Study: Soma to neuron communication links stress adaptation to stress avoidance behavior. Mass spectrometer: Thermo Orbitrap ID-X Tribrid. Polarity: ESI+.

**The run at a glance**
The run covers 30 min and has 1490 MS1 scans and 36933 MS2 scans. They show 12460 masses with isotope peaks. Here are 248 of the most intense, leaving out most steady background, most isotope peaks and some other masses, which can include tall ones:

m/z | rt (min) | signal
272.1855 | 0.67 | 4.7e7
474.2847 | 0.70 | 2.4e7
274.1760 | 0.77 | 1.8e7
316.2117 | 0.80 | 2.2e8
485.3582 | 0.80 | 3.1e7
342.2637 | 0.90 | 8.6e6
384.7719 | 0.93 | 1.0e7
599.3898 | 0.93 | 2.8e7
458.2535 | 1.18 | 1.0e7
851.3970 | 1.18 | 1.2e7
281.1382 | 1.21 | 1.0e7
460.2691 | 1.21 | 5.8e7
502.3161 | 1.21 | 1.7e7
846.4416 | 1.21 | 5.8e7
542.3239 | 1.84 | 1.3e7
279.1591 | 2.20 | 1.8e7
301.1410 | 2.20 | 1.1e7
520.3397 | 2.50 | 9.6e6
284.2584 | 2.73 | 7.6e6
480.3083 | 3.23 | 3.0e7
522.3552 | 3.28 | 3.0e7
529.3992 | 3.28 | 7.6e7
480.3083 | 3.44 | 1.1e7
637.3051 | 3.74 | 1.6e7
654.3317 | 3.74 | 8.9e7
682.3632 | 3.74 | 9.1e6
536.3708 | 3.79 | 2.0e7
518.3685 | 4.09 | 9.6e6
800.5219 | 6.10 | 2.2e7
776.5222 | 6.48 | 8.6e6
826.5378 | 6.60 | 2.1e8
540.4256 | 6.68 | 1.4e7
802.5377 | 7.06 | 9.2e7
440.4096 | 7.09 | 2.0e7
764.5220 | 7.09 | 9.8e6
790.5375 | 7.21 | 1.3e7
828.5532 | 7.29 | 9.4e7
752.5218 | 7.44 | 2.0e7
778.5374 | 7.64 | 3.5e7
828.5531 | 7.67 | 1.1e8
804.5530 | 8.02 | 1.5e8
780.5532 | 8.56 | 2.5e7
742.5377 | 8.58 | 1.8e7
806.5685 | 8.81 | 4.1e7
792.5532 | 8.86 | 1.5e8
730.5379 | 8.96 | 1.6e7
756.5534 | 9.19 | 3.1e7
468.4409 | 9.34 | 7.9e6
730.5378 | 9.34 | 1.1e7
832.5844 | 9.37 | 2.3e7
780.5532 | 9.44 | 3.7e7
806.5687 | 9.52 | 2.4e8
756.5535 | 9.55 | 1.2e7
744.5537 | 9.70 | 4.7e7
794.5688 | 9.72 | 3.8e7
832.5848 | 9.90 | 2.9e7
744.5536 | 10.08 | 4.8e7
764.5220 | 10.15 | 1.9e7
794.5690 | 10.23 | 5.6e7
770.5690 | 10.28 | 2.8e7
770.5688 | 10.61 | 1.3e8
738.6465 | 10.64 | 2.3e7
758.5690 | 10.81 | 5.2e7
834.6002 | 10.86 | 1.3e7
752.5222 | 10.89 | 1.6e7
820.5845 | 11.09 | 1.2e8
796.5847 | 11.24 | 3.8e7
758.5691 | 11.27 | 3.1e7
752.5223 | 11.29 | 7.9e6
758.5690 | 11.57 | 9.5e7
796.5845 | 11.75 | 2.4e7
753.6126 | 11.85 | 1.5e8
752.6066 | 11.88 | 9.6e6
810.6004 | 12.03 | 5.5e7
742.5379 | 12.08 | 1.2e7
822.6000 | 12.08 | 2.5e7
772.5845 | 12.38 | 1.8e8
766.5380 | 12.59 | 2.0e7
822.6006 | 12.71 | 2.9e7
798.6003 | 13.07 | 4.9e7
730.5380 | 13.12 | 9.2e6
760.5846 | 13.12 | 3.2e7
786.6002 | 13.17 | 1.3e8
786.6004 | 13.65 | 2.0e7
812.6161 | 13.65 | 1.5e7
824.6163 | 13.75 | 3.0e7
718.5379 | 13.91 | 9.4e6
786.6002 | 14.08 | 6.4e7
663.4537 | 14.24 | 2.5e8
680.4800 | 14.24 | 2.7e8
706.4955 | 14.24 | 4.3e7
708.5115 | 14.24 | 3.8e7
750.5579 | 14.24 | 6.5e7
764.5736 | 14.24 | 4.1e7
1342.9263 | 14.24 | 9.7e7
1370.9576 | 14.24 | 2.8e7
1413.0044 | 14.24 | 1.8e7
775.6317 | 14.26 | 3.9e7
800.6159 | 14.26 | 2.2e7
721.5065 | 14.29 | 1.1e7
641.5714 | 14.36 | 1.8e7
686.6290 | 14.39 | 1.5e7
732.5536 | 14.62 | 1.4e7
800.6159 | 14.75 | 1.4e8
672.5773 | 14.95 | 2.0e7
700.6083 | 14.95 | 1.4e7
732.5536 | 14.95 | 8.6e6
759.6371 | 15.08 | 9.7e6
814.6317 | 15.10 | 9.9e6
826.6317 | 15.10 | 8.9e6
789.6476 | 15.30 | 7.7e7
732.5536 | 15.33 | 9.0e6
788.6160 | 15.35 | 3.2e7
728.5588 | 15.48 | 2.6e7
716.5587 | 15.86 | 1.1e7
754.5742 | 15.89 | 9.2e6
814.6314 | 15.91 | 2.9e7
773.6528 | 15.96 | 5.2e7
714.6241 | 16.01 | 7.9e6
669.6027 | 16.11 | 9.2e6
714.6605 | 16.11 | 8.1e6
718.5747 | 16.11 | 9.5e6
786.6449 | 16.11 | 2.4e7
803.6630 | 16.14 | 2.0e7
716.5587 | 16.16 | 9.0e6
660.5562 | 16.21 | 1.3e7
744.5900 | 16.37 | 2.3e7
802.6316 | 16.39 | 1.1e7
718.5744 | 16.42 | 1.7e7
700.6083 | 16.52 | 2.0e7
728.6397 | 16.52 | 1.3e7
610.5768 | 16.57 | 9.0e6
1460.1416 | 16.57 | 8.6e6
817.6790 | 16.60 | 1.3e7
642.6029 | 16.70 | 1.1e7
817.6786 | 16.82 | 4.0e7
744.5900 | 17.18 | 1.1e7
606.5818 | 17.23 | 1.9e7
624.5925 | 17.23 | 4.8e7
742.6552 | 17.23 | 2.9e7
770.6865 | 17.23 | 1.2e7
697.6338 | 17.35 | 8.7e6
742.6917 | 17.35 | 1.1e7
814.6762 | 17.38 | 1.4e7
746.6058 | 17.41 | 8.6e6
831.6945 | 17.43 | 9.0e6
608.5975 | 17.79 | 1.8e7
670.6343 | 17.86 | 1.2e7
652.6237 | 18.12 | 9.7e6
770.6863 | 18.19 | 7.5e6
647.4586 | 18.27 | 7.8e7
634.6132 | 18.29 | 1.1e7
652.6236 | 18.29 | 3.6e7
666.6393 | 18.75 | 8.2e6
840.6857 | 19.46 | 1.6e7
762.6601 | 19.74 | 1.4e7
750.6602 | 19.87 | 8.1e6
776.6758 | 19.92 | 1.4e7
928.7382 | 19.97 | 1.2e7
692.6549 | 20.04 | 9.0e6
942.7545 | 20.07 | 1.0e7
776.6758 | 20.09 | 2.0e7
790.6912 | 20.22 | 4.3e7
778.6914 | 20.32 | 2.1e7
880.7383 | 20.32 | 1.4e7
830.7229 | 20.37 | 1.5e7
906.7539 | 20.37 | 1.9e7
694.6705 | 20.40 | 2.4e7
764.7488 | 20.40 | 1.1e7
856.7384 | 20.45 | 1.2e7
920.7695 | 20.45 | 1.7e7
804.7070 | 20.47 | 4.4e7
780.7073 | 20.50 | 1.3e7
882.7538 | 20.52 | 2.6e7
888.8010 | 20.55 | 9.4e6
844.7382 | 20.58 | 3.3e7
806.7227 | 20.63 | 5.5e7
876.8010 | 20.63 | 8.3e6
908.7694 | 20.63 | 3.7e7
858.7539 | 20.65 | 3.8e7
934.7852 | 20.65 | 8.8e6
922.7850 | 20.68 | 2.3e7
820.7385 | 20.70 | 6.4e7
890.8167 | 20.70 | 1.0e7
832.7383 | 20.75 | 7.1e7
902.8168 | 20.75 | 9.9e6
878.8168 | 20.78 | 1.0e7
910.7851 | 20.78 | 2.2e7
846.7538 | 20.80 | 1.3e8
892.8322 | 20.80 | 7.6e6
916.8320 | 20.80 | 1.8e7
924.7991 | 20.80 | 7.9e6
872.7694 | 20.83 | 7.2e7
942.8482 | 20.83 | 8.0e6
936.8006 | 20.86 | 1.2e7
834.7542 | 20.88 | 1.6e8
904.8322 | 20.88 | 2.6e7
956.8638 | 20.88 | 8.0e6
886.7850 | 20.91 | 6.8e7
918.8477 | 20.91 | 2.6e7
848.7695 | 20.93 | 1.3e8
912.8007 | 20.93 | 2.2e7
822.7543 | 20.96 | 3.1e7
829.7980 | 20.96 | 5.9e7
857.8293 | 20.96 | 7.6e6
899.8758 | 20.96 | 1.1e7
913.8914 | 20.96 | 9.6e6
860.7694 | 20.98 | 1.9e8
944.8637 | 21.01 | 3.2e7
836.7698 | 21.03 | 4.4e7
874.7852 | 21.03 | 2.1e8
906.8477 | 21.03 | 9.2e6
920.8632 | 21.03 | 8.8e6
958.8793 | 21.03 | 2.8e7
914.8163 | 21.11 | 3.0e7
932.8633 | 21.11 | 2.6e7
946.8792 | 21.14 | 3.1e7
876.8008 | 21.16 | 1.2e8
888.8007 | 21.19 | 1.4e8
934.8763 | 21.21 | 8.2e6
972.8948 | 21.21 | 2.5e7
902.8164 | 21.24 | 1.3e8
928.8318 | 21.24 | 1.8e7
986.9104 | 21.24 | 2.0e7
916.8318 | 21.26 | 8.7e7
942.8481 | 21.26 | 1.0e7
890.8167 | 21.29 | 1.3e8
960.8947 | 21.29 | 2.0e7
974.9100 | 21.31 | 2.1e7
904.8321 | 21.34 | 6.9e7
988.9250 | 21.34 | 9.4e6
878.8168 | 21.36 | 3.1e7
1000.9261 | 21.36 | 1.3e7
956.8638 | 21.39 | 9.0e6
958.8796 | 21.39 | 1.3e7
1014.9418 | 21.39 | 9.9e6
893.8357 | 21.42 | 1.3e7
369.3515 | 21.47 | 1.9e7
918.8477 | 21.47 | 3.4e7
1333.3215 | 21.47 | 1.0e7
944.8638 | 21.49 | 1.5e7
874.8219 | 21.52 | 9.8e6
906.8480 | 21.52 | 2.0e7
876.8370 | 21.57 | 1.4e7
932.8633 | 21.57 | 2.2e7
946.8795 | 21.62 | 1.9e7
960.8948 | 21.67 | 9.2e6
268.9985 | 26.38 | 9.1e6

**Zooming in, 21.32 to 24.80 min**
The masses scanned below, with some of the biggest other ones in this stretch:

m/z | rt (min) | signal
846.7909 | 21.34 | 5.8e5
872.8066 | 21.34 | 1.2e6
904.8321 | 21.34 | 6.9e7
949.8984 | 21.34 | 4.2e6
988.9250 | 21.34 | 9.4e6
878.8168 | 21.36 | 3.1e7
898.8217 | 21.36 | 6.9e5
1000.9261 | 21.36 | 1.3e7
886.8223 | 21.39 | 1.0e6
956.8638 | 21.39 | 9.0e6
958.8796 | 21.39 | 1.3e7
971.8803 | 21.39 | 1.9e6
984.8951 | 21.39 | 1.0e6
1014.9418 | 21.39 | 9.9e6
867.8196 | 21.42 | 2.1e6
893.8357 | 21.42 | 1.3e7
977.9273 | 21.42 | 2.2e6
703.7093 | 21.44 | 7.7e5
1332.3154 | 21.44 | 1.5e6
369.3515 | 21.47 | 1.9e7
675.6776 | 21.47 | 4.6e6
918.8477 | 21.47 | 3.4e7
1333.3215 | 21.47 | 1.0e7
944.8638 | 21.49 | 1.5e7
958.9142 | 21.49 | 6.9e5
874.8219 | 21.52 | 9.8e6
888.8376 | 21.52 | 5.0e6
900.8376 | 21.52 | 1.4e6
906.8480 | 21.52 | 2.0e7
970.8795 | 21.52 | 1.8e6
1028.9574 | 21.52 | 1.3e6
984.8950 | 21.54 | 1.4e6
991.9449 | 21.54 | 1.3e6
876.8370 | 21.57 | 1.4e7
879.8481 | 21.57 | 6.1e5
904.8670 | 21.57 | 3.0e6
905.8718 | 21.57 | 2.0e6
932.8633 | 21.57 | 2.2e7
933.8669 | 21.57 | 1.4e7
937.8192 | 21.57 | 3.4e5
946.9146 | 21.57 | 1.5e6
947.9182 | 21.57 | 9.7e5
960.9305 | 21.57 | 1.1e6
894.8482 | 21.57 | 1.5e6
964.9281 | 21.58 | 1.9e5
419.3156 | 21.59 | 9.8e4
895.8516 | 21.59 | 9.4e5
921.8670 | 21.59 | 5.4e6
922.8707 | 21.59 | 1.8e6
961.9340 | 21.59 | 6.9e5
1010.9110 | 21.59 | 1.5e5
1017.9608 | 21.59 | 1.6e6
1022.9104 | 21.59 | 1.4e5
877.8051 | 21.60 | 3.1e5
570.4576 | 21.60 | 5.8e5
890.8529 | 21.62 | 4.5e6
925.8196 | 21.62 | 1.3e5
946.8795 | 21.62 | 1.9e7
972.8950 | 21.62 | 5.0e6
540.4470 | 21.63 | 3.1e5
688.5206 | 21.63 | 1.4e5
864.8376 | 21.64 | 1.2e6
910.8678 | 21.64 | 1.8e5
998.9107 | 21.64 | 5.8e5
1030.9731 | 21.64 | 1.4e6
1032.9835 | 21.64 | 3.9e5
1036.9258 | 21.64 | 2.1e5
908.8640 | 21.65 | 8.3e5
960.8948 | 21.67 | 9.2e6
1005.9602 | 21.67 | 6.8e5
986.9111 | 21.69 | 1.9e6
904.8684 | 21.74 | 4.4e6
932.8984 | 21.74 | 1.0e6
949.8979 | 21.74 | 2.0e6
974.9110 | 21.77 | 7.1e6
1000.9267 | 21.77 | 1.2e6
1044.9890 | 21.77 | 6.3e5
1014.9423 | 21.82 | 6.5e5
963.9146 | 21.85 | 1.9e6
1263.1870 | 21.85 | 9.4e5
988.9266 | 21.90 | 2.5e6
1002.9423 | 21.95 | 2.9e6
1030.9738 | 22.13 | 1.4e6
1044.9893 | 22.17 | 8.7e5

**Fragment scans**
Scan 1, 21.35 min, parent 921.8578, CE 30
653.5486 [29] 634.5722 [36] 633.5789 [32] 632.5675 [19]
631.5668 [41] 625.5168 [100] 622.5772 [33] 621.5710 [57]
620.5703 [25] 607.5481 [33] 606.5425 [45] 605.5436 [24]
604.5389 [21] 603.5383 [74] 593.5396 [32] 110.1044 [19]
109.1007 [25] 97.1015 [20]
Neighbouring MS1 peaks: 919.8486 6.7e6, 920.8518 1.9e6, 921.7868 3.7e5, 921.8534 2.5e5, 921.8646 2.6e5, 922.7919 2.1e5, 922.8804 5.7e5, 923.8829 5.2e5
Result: Ion formula C57H113N2O6+; adduct and structure open. This ion alone may not settle the call. The spectrum may be mixed.

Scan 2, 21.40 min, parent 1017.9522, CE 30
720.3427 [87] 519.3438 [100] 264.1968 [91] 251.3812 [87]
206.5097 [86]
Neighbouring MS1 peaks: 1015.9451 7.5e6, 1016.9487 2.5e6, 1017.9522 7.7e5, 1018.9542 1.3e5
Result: Tentative composition C64H125N2O6+. This ion alone may not settle the call. Some main peaks are unassigned, so the spectrum may be mixed.

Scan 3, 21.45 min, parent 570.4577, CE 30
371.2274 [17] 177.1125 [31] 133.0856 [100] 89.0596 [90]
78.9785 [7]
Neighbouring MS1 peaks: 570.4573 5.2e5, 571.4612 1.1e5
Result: Ion C29H64NO9+, likely [M+NH4]+ of C29H60O9; structure open.
Possible structures for C29H60O9 [M+NH4]+ (probability): CCCCCCCCCCCC(C)OCCOCCOCCOCCOCCOCCOCCOCCO 0.26; CCCCCCCCCCCCCOCCOCCOCCOCCOCCOCCOCCOCCO 0.14; CCCCCCCCCCC(CC)OCCOCCOCCOCCOCCOCCOCCOCCO (in silico) 0.04; CCCCCCC(CCCCCC)OCCOCCOCCOCCOCCOCCOCCOCCO (in silico) 0.03; none of these 0.53
Fragment ions: 371.2274 = C16H35O9+; 177.1125 = C8H17O4+; 133.0856 = C6H13O3+; 89.0596 = C4H9O2+

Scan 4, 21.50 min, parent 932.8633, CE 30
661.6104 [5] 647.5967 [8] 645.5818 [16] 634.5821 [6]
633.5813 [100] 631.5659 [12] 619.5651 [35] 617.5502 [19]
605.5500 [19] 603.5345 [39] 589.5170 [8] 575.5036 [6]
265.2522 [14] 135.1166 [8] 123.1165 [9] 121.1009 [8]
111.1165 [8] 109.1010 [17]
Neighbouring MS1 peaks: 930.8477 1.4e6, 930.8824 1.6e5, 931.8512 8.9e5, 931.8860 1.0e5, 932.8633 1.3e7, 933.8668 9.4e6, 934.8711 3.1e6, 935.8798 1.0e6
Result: Lipid: TG 56:2 (C59H110O6, [M+NH4]+).
Fragment ions: 661.6104 = C43H81O4+; 647.5967 = C42H79O4+; 645.5818 = C42H77O4+; 633.5813 = C41H77O4+; 631.5659 = C41H75O4+; 619.5651 = C40H75O4+; 617.5502 = C40H73O4+; 605.5500 = C39H73O4+; 603.5345 = C39H71O4+; 589.5170 = C38H69O4+; 575.5036 = C37H67O4+; 265.2522 = C18H33O+; 135.1166 = C10H15+; 123.1165 = C9H15+; 121.1009 = C9H13+; 111.1165 = C8H15+; 109.1010 = C8H13+

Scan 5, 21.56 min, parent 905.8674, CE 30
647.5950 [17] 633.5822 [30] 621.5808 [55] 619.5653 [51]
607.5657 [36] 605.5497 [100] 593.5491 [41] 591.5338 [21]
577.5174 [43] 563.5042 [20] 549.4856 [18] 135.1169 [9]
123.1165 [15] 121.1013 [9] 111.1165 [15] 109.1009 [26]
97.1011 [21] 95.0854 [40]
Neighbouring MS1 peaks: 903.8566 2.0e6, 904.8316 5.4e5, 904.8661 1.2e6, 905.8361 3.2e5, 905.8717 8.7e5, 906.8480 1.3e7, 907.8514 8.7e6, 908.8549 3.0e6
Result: Tentative composition C57H113N2O5+. This ion alone may not settle the call.
Fragment ions: 647.5950 = C42H79O4+; 633.5822 = C41H77O4+; 621.5808 = C40H77O4+; 619.5653 = C40H75O4+; 607.5657 = C39H75O4+; 605.5497 = C39H73O4+; 593.5491 = C38H73O4+; 591.5338 = C38H71O4+; 577.5174 = C37H69O4+; 563.5042 = C36H67O4+; 549.4856 = C35H65O4+; 135.1169 = C10H15+; 123.1165 = C9H15+; 121.1013 = C9H13+; 111.1165 = C8H15+; 109.1009 = C8H13+; 97.1011 = C7H13+; 95.0854 = C7H11+

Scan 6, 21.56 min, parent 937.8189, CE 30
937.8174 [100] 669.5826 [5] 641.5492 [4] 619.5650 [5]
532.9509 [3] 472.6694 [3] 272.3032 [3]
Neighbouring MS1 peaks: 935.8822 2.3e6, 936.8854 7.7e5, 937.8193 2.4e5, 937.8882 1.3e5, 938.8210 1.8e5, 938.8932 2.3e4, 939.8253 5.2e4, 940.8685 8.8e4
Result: Appears at about the same time as scan 4, and together they fit one molecule, C59H110O6, as [M+NH4]+ there and [M+Na]+ here. So this ion is probably C59H110NaO6+.

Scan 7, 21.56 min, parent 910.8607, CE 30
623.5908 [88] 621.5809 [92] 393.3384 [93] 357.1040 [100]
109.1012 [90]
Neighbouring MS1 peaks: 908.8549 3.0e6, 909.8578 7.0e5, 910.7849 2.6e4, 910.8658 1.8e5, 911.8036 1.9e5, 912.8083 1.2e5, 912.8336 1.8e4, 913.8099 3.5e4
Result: Tentative composition C60H112NO4+. This ion alone may not settle the call.
Fragment ions: 621.5809 = C40H77O4+; 393.3384 = C28H43N+•; 109.1012 = C8H13+

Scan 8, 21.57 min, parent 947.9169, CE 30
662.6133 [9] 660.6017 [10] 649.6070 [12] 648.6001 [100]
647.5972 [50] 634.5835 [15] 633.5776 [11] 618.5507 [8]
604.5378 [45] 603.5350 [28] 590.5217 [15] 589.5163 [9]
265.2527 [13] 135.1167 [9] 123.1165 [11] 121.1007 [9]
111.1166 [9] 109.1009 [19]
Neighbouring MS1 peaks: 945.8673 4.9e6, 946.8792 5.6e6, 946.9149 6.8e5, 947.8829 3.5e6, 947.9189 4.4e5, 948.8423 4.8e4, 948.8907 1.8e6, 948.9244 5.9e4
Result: Low-mass fragments fit 135.1167 C10H15+, 123.1165 C9H15+, 121.1007 C9H13+, 111.1166 C8H15+, 109.1009 C8H13+. The spectrum may be mixed.

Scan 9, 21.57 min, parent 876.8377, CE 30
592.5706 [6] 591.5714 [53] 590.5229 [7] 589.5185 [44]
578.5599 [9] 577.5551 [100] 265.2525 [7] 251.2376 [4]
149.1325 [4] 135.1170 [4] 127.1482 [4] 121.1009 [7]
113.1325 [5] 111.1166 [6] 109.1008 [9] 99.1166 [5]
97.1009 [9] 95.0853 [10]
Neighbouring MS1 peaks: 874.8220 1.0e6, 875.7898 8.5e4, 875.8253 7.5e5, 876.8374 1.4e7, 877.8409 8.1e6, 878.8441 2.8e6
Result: Tentative composition C56H110NO5+.
Fragment ions: 591.5714 = C39H75O3+; 577.5551 = C38H73O3+; 265.2525 = C18H33O+; 135.1170 = C10H15+; 121.1009 = C9H13+; 113.1325 = C8H17+; 111.1166 = C8H15+; 109.1008 = C8H13+; 99.1166 = C7H15+; 97.1009 = C7H13+; 95.0853 = C7H11+

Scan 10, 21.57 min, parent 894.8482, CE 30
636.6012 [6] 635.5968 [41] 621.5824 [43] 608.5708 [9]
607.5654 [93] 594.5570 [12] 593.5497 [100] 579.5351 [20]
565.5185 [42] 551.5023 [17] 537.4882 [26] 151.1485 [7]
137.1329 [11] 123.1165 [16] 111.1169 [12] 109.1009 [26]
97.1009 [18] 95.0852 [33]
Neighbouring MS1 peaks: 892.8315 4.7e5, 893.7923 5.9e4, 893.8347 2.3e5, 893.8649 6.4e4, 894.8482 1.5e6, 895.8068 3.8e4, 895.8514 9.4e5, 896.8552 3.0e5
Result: Lipid: TG 53:0 (C56H108O6, [M+NH4]+). Only the total of carbons and double bonds is known.
Fragment ions: 635.5968 = C41H79O4+; 621.5824 = C40H77O4+; 607.5654 = C39H75O4+; 593.5497 = C38H73O4+; 579.5351 = C37H71O4+; 565.5185 = C36H69O4+; 551.5023 = C35H67O4+; 537.4882 = C34H65O4+; 151.1485 = C11H19+; 137.1329 = C10H17+; 123.1165 = C9H15+; 111.1169 = C8H15+; 109.1009 = C8H13+; 97.1009 = C7H13+; 95.0852 = C7H11+

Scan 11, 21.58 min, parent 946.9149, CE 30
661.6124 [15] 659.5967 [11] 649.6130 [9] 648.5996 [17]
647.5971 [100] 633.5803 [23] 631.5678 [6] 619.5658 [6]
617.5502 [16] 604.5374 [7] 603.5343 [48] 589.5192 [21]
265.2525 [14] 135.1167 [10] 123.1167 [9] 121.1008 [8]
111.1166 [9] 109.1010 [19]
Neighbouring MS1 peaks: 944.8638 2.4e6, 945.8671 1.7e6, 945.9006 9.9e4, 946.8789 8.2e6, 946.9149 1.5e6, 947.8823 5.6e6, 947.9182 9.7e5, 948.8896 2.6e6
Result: Tentative composition C61H120NO5+. This ion alone may not settle the call. The spectrum may be mixed.
Fragment ions: 661.6124 = C43H81O4+; 649.6130 = C42H81O4+; 647.5971 = C42H79O4+; 633.5803 = C41H77O4+; 619.5658 = C40H75O4+; 265.2525 = C18H33O+; 135.1167 = C10H15+; 123.1167 = C9H15+; 121.1008 = C9H13+; 111.1166 = C8H15+; 109.1010 = C8H13+

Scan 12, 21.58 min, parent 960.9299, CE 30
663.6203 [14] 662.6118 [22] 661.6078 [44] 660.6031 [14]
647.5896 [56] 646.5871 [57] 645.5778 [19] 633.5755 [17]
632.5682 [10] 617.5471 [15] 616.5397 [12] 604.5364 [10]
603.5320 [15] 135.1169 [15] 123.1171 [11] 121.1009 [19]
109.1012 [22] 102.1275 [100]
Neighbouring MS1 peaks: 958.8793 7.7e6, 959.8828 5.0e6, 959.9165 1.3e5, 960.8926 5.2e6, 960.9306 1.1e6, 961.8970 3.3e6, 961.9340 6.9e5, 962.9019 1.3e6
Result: Low-mass fragments fit 135.1169 C10H15+, 121.1009 C9H13+, 109.1012 C8H13+, 102.1275 C6H16N+. The spectrum may be mixed.

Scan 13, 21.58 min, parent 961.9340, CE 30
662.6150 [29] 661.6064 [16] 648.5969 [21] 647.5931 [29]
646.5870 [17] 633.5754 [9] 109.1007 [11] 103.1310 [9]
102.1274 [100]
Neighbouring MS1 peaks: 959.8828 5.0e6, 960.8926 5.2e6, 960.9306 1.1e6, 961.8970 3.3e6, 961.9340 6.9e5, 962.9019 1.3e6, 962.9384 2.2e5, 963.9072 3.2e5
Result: Low-mass fragments fit 109.1007 C8H13+, 102.1274 C6H16N+. The spectrum may be mixed.

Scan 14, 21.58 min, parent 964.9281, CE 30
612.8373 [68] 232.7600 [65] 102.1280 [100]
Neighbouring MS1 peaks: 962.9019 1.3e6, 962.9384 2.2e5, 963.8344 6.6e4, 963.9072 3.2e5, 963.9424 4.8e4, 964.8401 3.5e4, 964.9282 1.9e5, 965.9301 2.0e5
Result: Tentative composition C61H122NO6+. A better scan would help confirm this.

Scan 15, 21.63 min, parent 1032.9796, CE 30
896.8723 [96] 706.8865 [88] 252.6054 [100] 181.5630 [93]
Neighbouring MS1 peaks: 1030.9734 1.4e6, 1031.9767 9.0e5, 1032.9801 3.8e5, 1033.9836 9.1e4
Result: Tentative composition C66H128NO6+. The selected precursor is its M+2 isotope peak.

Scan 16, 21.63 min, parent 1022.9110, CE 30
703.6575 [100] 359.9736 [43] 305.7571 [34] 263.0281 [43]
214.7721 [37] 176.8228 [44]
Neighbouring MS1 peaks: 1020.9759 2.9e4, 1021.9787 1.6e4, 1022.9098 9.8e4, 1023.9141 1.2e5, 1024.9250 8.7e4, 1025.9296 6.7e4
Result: Tentative composition C66H120NO6+.

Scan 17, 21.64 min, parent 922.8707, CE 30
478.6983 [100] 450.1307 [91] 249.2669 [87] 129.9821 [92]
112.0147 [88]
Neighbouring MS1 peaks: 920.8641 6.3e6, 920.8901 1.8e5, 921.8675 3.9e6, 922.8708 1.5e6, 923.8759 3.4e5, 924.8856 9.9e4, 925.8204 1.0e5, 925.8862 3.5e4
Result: Tentative composition C58H114NO6+. The selected precursor is its M+2 isotope peak.

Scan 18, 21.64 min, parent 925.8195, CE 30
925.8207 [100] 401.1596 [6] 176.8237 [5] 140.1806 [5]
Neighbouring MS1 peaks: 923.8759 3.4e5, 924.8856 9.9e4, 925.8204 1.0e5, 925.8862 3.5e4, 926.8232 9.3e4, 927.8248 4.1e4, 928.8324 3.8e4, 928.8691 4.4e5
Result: Ion formula C58H110NaO6+; adduct and structure open. This ion alone may not settle the call.

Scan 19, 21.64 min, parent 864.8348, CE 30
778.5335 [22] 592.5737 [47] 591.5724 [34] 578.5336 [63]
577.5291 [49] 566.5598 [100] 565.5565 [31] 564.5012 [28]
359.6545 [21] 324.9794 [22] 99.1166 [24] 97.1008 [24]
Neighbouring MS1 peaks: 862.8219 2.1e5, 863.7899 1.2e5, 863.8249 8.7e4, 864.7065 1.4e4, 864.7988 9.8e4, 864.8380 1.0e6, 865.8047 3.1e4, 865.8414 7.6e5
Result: Tentative composition C55H110NO5+. A better scan would help confirm this.

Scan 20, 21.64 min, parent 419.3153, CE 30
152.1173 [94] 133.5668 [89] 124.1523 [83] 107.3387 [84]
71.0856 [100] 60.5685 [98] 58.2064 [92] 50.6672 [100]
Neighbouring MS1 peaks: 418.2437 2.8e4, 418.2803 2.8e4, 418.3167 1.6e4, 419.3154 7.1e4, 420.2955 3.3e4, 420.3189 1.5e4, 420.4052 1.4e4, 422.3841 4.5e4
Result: Tentative composition C26H43O4+. A better scan would help confirm this. Some main peaks are unassigned, so the spectrum may be mixed.

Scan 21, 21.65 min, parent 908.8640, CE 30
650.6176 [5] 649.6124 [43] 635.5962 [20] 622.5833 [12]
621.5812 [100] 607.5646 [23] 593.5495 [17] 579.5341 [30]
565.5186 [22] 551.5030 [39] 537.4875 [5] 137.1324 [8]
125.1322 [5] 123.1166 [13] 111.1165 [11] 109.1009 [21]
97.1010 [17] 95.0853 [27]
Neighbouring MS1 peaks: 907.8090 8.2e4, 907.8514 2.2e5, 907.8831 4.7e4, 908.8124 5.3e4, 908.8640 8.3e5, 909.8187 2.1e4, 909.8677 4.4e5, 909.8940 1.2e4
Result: triacylglycerol; TG 54:0; C57H110O6; [M+NH4]+.
Fragment ions: 649.6124 = C42H81O4+; 635.5962 = C41H79O4+; 621.5812 = C40H77O4+; 607.5646 = C39H75O4+; 593.5495 = C38H73O4+; 579.5341 = C37H71O4+; 565.5186 = C36H69O4+; 551.5030 = C35H67O4+; 537.4875 = C34H65O4+; 137.1324 = C10H17+; 125.1322 = C9H17+; 123.1166 = C9H15+; 111.1165 = C8H15+; 109.1009 = C8H13+; 97.1010 = C7H13+; 95.0853 = C7H11+

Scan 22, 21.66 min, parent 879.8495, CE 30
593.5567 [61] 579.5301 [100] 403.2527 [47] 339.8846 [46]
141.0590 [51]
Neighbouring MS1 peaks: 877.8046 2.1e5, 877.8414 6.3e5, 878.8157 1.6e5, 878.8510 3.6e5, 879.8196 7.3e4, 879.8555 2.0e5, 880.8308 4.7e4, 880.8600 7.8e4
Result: Ion formula C55H111N2O5+; adduct and structure open. This ion alone may not settle the call.

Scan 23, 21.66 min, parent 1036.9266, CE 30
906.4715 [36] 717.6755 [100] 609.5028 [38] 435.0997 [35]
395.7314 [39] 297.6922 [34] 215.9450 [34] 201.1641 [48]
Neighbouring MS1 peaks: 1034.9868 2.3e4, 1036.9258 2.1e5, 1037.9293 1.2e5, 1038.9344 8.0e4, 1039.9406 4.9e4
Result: Tentative composition C67H122NO6+.

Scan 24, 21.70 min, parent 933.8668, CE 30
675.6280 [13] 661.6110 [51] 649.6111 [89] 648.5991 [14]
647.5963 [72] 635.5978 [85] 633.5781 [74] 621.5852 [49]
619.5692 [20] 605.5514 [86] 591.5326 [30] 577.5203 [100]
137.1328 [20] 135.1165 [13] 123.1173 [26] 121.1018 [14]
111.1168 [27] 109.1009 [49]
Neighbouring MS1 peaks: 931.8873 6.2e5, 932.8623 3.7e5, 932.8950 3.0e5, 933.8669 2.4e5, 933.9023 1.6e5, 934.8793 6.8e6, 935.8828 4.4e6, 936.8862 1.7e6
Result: Ion formula C59H114NO6+; adduct and structure open. The selected precursor is its M+1 isotope peak.

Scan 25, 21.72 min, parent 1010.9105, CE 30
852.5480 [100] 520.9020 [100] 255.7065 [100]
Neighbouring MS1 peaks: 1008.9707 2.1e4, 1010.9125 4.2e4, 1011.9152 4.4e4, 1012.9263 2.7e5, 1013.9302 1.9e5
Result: Tentative composition C65H120NO6+. A better scan would help confirm this. Some main peaks are unassigned, so the spectrum may be mixed.

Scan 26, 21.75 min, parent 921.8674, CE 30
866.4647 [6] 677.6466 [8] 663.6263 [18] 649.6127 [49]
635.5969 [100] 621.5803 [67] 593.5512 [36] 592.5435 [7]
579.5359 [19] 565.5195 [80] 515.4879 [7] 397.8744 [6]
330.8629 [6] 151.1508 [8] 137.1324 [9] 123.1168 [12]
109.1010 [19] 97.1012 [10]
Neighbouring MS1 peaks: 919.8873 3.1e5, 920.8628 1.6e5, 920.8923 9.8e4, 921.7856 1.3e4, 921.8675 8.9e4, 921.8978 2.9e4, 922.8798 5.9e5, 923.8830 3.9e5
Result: Tentative composition C58H114NO6+.

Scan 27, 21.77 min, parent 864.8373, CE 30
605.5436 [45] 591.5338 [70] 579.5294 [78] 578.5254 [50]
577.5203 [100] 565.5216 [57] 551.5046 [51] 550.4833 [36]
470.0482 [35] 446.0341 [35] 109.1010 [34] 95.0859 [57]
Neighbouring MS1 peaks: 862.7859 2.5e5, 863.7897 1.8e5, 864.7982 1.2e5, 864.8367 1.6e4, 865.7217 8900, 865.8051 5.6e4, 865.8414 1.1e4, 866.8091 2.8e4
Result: Tentative composition C55H110NO5+. A better scan would help confirm this. The spectrum may be mixed.

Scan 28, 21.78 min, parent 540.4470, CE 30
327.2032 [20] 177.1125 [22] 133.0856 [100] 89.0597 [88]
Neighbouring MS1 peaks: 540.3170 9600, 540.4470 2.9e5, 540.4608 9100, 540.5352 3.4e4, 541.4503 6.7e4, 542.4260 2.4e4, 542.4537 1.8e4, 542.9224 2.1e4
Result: [M+NH4]+ of C28H58O8; a weak lead is CCCCCCCCCCCCCCOCCOCCOCCOCCOCCOCCOCCO or something close to it.

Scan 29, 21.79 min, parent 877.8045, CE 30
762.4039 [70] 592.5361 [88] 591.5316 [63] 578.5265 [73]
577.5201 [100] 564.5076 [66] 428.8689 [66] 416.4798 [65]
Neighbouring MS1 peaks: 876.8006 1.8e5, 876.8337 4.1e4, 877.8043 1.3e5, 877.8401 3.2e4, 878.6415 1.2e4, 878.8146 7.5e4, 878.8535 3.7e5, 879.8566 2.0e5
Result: Ion formula C55H106NO6+; adduct and structure open. The selected precursor is its M+1 isotope peak.

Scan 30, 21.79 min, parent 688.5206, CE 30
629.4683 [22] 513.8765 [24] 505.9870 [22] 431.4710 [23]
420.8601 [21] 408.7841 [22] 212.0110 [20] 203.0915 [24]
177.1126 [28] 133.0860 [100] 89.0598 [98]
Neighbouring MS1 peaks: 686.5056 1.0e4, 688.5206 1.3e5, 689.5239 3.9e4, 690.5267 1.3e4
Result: [M+NH4]+ of C34H70O12; a weak lead is CCCCCCCCCCCCOCCOCCOCCOCCOCCOCCOCCOCCOCCOCCOCCO or something close to it.
Fragment ions: 203.0915 = C9H15O5+; 177.1126 = C8H17O4+; 133.0860 = C6H13O3+; 89.0598 = C4H9O2+

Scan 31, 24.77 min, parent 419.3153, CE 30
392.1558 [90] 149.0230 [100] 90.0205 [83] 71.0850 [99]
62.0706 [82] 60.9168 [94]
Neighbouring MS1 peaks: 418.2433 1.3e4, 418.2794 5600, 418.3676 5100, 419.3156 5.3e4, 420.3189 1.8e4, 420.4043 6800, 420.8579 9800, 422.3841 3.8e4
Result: [M+H]+ of C26H42O4; a weak lead is Diisononyl phthalate, CC(C)CCCCCCOC(=O)c1ccccc1C(=O)OCCCCCCC(C)C or something close to it. Some main peaks are unassigned, so the spectrum may be mixed.

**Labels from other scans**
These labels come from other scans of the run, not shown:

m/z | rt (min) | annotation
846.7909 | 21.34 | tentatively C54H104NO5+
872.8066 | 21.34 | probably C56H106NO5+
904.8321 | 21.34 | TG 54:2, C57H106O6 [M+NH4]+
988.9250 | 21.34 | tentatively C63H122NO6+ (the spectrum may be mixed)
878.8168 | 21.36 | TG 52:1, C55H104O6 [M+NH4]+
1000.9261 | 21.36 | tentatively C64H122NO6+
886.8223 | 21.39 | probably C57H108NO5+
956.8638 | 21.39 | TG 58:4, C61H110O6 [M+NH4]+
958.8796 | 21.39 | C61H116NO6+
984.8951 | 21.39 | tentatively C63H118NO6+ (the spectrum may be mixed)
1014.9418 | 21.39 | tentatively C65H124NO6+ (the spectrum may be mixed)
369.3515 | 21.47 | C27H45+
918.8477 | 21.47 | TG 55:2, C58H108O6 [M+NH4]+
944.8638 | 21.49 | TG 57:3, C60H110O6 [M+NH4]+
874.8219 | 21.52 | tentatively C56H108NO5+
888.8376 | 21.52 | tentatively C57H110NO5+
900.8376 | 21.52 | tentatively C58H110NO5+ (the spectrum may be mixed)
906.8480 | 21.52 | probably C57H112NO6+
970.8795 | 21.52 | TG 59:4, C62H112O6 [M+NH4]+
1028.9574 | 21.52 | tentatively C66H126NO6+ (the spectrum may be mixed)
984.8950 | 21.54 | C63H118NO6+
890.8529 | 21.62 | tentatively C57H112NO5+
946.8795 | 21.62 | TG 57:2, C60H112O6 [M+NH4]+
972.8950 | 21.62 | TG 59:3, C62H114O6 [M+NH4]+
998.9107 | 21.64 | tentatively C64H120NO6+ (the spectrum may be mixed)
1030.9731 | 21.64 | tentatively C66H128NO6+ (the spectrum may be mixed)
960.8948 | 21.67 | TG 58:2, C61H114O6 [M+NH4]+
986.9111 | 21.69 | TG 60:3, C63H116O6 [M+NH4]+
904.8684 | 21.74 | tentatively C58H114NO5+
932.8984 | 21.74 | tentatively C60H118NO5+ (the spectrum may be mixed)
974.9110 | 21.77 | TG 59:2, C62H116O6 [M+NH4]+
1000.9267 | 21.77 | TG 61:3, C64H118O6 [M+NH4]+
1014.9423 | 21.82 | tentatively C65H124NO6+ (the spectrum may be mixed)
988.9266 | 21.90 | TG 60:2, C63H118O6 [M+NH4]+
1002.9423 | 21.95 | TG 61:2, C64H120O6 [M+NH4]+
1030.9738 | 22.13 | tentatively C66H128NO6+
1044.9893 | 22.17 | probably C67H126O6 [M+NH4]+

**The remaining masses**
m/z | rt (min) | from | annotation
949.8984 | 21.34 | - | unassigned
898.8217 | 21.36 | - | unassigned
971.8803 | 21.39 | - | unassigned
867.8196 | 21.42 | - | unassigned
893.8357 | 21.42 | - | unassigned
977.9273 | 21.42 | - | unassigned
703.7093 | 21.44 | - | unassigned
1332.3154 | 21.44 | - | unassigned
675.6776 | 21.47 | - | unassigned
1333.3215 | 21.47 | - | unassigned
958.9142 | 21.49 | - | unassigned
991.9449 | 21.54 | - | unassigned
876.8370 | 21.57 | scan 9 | tentatively C56H110NO5+
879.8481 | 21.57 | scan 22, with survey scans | probably an isotope peak of 876.8370, and not the ion that its scan alone suggests
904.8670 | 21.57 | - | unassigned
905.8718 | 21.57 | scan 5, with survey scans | probably an isotope peak of 904.8670, and not the ion that its scan alone suggests
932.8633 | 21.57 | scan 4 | TG 56:2, C59H110O6 [M+NH4]+
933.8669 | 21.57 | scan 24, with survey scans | probably an isotope peak of 932.8633
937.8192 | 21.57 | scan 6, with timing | probably [M+Na]+ of the molecule that gives 932.8633 (TG 56:2)
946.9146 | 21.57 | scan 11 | tentatively C61H120NO5+ (the spectrum may be mixed)
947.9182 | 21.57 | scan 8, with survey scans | probably an isotope peak of 946.9146
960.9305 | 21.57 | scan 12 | unassigned
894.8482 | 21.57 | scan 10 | TG 53:0, C56H108O6 [M+NH4]+
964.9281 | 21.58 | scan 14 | tentatively C61H122NO6+
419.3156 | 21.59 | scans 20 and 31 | tentatively Diisononyl phthalate or an isomer, C26H42O4 [M+H]+ (the spectrum may be mixed), usually a lab contaminant
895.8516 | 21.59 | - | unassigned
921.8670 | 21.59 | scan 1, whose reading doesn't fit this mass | unassigned
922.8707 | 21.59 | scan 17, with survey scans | probably an isotope peak of 921.8670
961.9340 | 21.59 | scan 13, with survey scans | probably an isotope peak of 960.9305
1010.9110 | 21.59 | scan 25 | tentatively C65H120NO6+ (the spectrum may be mixed)
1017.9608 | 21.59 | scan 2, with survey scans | probably an isotope peak of 1016.9573, and not the ion that its scan alone suggests
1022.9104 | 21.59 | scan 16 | tentatively C66H120NO6+
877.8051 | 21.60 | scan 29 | perhaps an isotope peak of C55H106NO6+
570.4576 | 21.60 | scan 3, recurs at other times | probably C29H60O9 [M+NH4]+ (perhaps background, or a peak's tail)
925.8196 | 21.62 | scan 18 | probably C58H110NaO6+
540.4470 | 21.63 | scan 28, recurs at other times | tentatively CCCCCCCCCCCCCCOCCOCCOCCOCCOCCOCCOCCO or an isomer, C28H58O8 [M+NH4]+, usually a lab contaminant (perhaps background, or a peak's tail)
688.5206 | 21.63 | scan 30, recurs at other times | tentatively CCCCCCCCCCCCOCCOCCOCCOCCOCCOCCOCCOCCOCCOCCOCCO or an isomer, C34H70O12 [M+NH4]+, usually a lab contaminant (perhaps background, or a peak's tail)
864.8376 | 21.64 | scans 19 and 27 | tentatively C55H110NO5+
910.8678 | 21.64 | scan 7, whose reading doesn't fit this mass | unassigned
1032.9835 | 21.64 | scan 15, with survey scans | probably an isotope peak of 1030.9731
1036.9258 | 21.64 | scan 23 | tentatively C67H122NO6+
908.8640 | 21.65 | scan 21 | TG 54:0, C57H110O6 [M+NH4]+
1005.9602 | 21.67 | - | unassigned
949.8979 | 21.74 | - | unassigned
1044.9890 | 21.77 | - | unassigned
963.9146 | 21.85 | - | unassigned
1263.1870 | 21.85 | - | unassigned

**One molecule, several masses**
- At 21.57 min, 2 masses probably come from one molecule, TG 56:2 (C59H110O6): 932.8633 [M+NH4]+ and 937.8192 [M+Na]+.